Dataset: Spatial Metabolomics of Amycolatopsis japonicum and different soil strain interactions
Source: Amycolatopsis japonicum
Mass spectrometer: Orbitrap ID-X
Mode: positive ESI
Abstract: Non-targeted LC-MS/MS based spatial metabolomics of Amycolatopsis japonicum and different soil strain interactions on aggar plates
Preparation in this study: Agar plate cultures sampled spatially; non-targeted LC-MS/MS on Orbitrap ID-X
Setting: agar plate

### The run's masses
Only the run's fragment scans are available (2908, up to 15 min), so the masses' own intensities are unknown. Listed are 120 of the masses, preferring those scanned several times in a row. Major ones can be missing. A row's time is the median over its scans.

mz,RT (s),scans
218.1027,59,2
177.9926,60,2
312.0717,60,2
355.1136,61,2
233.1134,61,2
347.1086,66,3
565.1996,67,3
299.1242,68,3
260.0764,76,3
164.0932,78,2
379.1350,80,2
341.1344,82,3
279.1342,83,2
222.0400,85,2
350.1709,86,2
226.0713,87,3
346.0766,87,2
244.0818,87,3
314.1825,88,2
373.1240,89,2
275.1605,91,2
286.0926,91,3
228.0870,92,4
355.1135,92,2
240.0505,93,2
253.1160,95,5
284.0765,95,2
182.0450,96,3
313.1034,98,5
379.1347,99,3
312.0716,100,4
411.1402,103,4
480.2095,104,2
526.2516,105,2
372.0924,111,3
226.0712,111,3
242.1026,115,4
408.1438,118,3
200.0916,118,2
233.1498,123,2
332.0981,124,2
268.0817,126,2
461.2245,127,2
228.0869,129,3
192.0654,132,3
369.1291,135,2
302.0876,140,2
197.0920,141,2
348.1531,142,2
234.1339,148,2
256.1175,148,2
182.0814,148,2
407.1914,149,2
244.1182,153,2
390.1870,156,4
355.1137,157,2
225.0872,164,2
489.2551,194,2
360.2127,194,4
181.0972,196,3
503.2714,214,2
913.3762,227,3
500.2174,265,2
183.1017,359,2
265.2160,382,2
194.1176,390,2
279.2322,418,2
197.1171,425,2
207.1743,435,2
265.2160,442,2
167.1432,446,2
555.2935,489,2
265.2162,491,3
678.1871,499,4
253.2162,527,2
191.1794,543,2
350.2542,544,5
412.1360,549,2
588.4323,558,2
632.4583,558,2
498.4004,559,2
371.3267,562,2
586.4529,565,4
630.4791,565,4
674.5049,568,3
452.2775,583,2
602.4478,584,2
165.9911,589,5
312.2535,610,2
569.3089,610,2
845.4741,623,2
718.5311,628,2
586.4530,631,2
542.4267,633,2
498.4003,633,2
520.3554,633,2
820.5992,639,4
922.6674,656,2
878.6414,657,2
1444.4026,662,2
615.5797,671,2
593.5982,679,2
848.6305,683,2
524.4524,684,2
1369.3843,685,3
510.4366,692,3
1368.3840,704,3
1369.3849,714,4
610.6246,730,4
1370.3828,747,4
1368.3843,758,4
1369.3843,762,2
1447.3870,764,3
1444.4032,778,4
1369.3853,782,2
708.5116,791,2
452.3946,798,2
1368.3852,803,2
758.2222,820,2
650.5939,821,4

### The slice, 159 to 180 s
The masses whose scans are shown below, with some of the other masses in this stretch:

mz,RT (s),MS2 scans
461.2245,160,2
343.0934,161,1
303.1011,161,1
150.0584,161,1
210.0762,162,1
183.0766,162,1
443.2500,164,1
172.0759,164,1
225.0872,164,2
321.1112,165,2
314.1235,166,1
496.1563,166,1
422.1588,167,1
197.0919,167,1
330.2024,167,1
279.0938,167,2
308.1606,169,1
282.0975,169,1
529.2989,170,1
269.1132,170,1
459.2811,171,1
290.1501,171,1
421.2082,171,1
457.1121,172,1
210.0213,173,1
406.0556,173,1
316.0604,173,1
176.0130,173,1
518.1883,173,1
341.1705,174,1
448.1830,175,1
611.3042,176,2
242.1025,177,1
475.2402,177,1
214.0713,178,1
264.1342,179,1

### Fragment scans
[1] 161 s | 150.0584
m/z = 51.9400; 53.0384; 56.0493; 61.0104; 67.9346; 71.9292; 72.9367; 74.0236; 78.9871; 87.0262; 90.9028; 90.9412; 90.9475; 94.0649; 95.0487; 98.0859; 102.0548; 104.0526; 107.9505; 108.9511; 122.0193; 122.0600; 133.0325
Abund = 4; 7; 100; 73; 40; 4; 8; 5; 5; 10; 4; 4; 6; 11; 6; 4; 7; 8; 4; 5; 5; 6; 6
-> Likely Methionine, CSCCC(N)C(=O)O (C5H11NO2S, [M+H]+). This scan alone may not settle the call. Confidence 0.86.
Ranked candidates for C5H11NO2S [M+H]+: Methionine, CSCCC(N)C(=O)O (86%); something else (14%)
Peak formulas, by exact mass: 53.0384 C4H5+; 56.0493 C3H6N+ (loss of C2H6O2S); 61.0104 C2H5S+ (loss of C3H7NO2); 74.0236 C2H4NO2+ (loss of C3H8S); 87.0262 C4H7S+ (loss of CH5NO2); 102.0548 C4H8NO2+ (loss of CH4S); 104.0526 C4H10NS+ (loss of CH2O2); 133.0325 C5H9O2S+ (loss of NH3)

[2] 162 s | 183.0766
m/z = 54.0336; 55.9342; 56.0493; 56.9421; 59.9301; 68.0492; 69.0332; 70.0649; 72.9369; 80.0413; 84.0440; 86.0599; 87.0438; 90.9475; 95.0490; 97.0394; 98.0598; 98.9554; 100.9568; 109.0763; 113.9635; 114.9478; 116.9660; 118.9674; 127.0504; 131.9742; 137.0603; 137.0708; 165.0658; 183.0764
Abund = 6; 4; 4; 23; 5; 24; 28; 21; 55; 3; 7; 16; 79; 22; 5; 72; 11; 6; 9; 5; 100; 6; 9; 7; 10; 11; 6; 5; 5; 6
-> Ion formula C8H11N2O3+; adduct and structure open. Confidence 0.97.
Peak formulas, by exact mass: 54.0336 C3H4N+; 68.0492 C4H6N+; 69.0332 C4H5O+; 70.0649 C4H8N+; 84.0440 C4H6NO+ (loss of C4H5NO2); 86.0599 C4H8NO+ (loss of C4H3NO2); 87.0438 C4H7O2+ (loss of C4H4N2O); 95.0490 C6H7O+ (loss of C2H4N2O2); 97.0394 C4H5N2O+ (loss of C4H6O2); 98.0598 C5H8NO+ (loss of C3H3NO2); 109.0763 C6H9N2+ (loss of C2H2O3); 127.0504 C5H7N2O2+ (loss of C3H4O); 137.0708 C7H9N2O+ (loss of CH2O2); 165.0658 C8H9N2O2+ (loss of H2O); 183.0764 precursor

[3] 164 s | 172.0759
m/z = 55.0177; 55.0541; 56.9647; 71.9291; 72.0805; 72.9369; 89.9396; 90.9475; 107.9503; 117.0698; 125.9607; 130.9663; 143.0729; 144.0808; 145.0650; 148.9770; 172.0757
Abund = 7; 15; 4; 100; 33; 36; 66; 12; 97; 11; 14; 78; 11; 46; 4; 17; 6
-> Ion formula C11H10NO+; adduct and structure open. This scan alone may not settle the call. Some main peaks are unassigned, so the spectrum may be mixed.

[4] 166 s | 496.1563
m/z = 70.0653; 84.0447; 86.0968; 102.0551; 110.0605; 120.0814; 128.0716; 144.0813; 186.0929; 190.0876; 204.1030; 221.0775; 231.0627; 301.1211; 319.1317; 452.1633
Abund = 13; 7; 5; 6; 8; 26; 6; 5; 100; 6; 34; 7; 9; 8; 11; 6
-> Fragments with one fitting formula: 110.0605 C6H8NO+, 102.0551 C4H8NO2+, 86.0968 C5H12N+, 84.0447 C4H6NO+, 70.0653 C4H8N+. No formula scored well. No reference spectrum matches.

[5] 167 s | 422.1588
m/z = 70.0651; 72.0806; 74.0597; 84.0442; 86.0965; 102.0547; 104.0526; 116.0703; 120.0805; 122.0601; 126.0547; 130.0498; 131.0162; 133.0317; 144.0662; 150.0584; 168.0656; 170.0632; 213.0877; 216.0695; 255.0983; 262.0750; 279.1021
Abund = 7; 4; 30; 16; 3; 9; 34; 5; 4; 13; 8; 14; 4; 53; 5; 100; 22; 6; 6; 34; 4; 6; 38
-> Likely formula C16H27N3O8S ([M+H]+, ion C16H28N3O8S+). Confidence 0.86. Class: Carboxylic acids and derivatives.
Peak formulas, by exact mass: 70.0651 C4H8N+; 72.0806 C4H10N+; 74.0597 C3H8NO+; 84.0442 C4H6NO+; 102.0547 C4H8NO2+; 104.0526 C4H10NS+; 116.0703 C5H10NO2+; 120.0805 C8H10N+; 122.0601 C7H8NO+; 126.0547 C6H8NO2+; 130.0498 C5H8NO3+; 133.0317 C5H9O2S+; 144.0662 C6H10NO3+; 150.0584 C5H12NO2S+; 168.0656 C8H10NO3+; 170.0632 C8H12NOS+; 216.0695 C9H14NO3S+; 279.1021 C13H17N3O2S+•

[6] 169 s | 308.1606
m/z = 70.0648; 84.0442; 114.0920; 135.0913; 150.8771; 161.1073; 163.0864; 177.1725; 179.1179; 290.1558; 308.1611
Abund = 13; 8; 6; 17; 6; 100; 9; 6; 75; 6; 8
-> Best ion formula, uncertain: C15H22N3O4+. Confidence 0.56.
Peak formulas, by exact mass: 70.0648 C4H8N+; 84.0442 C4H6NO+; 114.0920 C6H12NO+; 135.0913 C8H11N2+; 161.1073 C10H13N2+; 163.0864 C9H11N2O+; 179.1179 C10H15N2O+; 308.1611 precursor

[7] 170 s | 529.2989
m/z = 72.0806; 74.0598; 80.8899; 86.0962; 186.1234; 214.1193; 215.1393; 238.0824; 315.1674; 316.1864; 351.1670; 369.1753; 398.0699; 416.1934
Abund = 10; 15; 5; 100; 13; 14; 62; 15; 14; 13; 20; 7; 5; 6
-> Fragments with one fitting formula: 86.0962 C5H12N+, 74.0598 C3H8NO+, 72.0806 C4H10N+. No formula scored well. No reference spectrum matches.

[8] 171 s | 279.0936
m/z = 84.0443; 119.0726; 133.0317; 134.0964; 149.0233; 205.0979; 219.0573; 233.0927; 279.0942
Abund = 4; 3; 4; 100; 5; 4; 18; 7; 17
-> Best ion formula, uncertain: C18H16OP+. Some main peaks are unassigned, so the spectrum may be mixed.

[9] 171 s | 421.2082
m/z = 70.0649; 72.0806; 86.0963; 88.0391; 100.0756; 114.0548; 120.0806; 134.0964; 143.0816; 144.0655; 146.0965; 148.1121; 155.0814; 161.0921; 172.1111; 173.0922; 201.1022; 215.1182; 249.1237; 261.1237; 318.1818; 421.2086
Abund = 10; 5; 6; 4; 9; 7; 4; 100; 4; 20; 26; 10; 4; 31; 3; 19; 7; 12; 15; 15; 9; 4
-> Best ion formula, uncertain: C20H29N4O6+. Confidence 0.53.
Peak formulas, by exact mass: 70.0649 C4H8N+; 72.0806 C4H10N+; 86.0963 C5H12N+; 88.0391 C3H6NO2+; 100.0756 C5H10NO+; 114.0548 C5H8NO2+; 134.0964 C9H12N+; 143.0816 C6H11N2O2+; 144.0655 C6H10NO3+; 146.0965 C10H12N+; 148.1121 C10H14N+; 161.0921 C6H13N2O3+; 173.0922 C7H13N2O3+; 201.1022 C12H13N2O+; 215.1182 C13H15N2O+; 249.1237 C13H17N2O3+; 261.1237 C14H17N2O3+; 421.2086 precursor

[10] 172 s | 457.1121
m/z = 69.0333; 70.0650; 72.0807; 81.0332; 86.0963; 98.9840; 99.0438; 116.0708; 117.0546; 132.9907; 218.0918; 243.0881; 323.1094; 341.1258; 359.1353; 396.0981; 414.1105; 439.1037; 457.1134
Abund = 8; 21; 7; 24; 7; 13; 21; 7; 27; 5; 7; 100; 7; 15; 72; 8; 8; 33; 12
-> Likely flavin mononucleotide, Cc1cc2nc3c(O)nc(=O)nc-3n(CC(O)C(O)C(O)COP(=O)(O)O)c2cc1C (C17H21N4O9P, [M+H]+). Confidence 0.87.
Ranked candidates for C17H21N4O9P [M+H]+: flavin mononucleotide, Cc1cc2nc3c(O)nc(=O)nc-3n(CC(O)C(O)C(O)COP(=O)(O)O)c2cc1C (87%); Cc1cc2nc3c(=O)[nH]c(=O)nc-3n(CC(O)C(OP(=O)(O)O)C(O)CO)c2cc1C (3%); something else (10%)
Peak formulas, by exact mass: 69.0333 C4H5O+; 70.0650 C4H8N+; 72.0807 C4H10N+; 81.0332 C5H5O+; 86.0963 C5H12N+; 98.9840 H4O4P+; 99.0438 C5H7O2+; 116.0708 C5H10NO2+; 117.0546 C5H9O3+; 218.0918 C11H12N3O2+; 341.1258 C15H22N2O5P+; 359.1353 C17H19N4O5+ from *CC(O)C(O)C(O)Cn1c2nc(=O)nc(O)c-2nc2cc(C)c(C)cc21; 457.1134 precursor

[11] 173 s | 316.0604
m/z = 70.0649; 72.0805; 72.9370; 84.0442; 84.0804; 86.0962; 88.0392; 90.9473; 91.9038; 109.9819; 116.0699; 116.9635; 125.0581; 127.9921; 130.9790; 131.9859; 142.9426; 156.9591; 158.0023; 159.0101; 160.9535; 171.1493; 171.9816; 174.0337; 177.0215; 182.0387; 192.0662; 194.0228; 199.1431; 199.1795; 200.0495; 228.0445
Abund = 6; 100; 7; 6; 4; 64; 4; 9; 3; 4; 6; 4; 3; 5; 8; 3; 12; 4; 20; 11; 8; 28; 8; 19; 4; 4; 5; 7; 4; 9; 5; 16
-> Fragments with one fitting formula: 116.0699 C5H10NO2+, 86.0962 C5H12N+, 84.0442 C4H6NO+, 72.0805 C4H10N+, 70.0649 C4H8N+. Tentative formulas, best first: C11H14N3O6S+, score 0.25. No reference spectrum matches.

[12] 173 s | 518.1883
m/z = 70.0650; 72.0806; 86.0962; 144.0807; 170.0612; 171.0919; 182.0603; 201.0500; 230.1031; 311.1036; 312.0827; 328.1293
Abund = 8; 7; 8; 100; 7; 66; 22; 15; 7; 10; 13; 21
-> Fragments with one fitting formula: 171.0919 C11H11N2+, 144.0807 C10H10N+, 86.0962 C5H12N+, 72.0806 C4H10N+, 70.0650 C4H8N+. No formula scored well. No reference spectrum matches.

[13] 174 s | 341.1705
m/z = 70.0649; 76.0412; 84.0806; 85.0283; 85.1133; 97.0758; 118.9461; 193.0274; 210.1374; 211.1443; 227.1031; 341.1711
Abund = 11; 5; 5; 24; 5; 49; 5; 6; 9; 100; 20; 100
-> Ion formula C16H25N2O6+; adduct and structure open. Confidence 0.99.
Peak formulas, by exact mass: 70.0649 C4H8N+; 84.0806 C5H10N+; 85.0283 C4H5O2+; 97.0758 C5H9N2+; 211.1443 C11H19N2O2+; 227.1031 C10H15N2O4+; 341.1711 precursor

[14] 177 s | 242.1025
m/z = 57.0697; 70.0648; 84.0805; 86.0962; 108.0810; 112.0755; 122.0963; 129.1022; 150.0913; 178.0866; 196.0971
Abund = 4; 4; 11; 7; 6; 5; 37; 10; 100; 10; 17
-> Likely formula C11H15NO5 ([M+H]+, ion C11H16NO5+). Confidence 0.91.
Ranked candidates for C11H15NO5 [M+H]+: 2-(4-ethenyl-2-oxopyrrolidin-1-yl)pentanedioic acid, C=CC1CC(=O)N(C(CCC(=O)O)C(=O)O)C1 (14%); O=C(O)C1CCC(=O)N1C1(C(=O)O)CCCC1 (in silico) (6%); something else (80%)
Peak formulas, by exact mass: 84.0805 C5H10N+; 86.0962 C5H12N+; 108.0810 C7H10N+; 112.0755 C6H10NO+; 122.0963 C8H12N+; 150.0913 C9H12NO+ (loss of C2H4O4); 178.0866 C10H12NO2+ (loss of CH2O2 + H2O); 196.0971 C10H14NO3+ (loss of CH2O2)

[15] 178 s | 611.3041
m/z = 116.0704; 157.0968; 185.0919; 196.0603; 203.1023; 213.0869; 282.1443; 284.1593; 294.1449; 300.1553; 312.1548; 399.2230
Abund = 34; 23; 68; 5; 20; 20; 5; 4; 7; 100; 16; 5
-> Fragments with one fitting formula: 157.0968 C7H13N2O2+, 116.0704 C5H10NO2+. No formula scored well. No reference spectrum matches.

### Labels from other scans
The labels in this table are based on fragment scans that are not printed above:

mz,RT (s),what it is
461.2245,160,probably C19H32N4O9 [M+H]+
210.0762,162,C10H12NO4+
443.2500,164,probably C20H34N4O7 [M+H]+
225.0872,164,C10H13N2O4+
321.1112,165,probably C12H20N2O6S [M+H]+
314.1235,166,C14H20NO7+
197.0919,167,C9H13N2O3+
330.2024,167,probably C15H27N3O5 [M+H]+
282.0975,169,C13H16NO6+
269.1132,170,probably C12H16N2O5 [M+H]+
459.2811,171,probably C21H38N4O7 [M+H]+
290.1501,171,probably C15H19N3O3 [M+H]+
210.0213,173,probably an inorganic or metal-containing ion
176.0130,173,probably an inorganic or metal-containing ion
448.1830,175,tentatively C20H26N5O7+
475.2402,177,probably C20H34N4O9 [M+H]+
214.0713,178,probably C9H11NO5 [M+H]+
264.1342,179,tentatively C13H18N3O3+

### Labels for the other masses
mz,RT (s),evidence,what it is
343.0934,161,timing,probably [M+Na]+ of the molecule that gives 321.1112 (C12H20N2O6S)
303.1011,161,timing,probably [M+H-H2O]+ of the molecule that gives 321.1112 (C12H20N2O6S)
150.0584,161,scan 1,"likely Methionine, C5H11NO2S [M+H]+"
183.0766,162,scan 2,C8H11N2O3+
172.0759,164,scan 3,probably C11H10NO+ (the spectrum may be mixed)
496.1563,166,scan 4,unlabelled
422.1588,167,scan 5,probably C16H27N3O8S [M+H]+
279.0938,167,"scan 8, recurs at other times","tentatively C18H16OP+ (the spectrum may be mixed) (perhaps background, or a peak's tail)"
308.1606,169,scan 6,tentatively C15H22N3O4+
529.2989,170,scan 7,unlabelled
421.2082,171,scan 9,tentatively C20H29N4O6+
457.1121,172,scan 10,"likely flavin mononucleotide, C17H21N4O9P [M+H]+"
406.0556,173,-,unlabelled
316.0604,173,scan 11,unlabelled
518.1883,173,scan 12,unlabelled
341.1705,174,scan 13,C16H25N2O6+
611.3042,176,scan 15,unlabelled
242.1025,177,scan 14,probably C11H15NO5 [M+H]+

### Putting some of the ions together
- At 165 s, 3 masses probably come from one molecule, C12H20N2O6S: 321.1112 [M+H]+, 343.0934 [M+Na]+ and 303.1011 [M+H-H2O]+.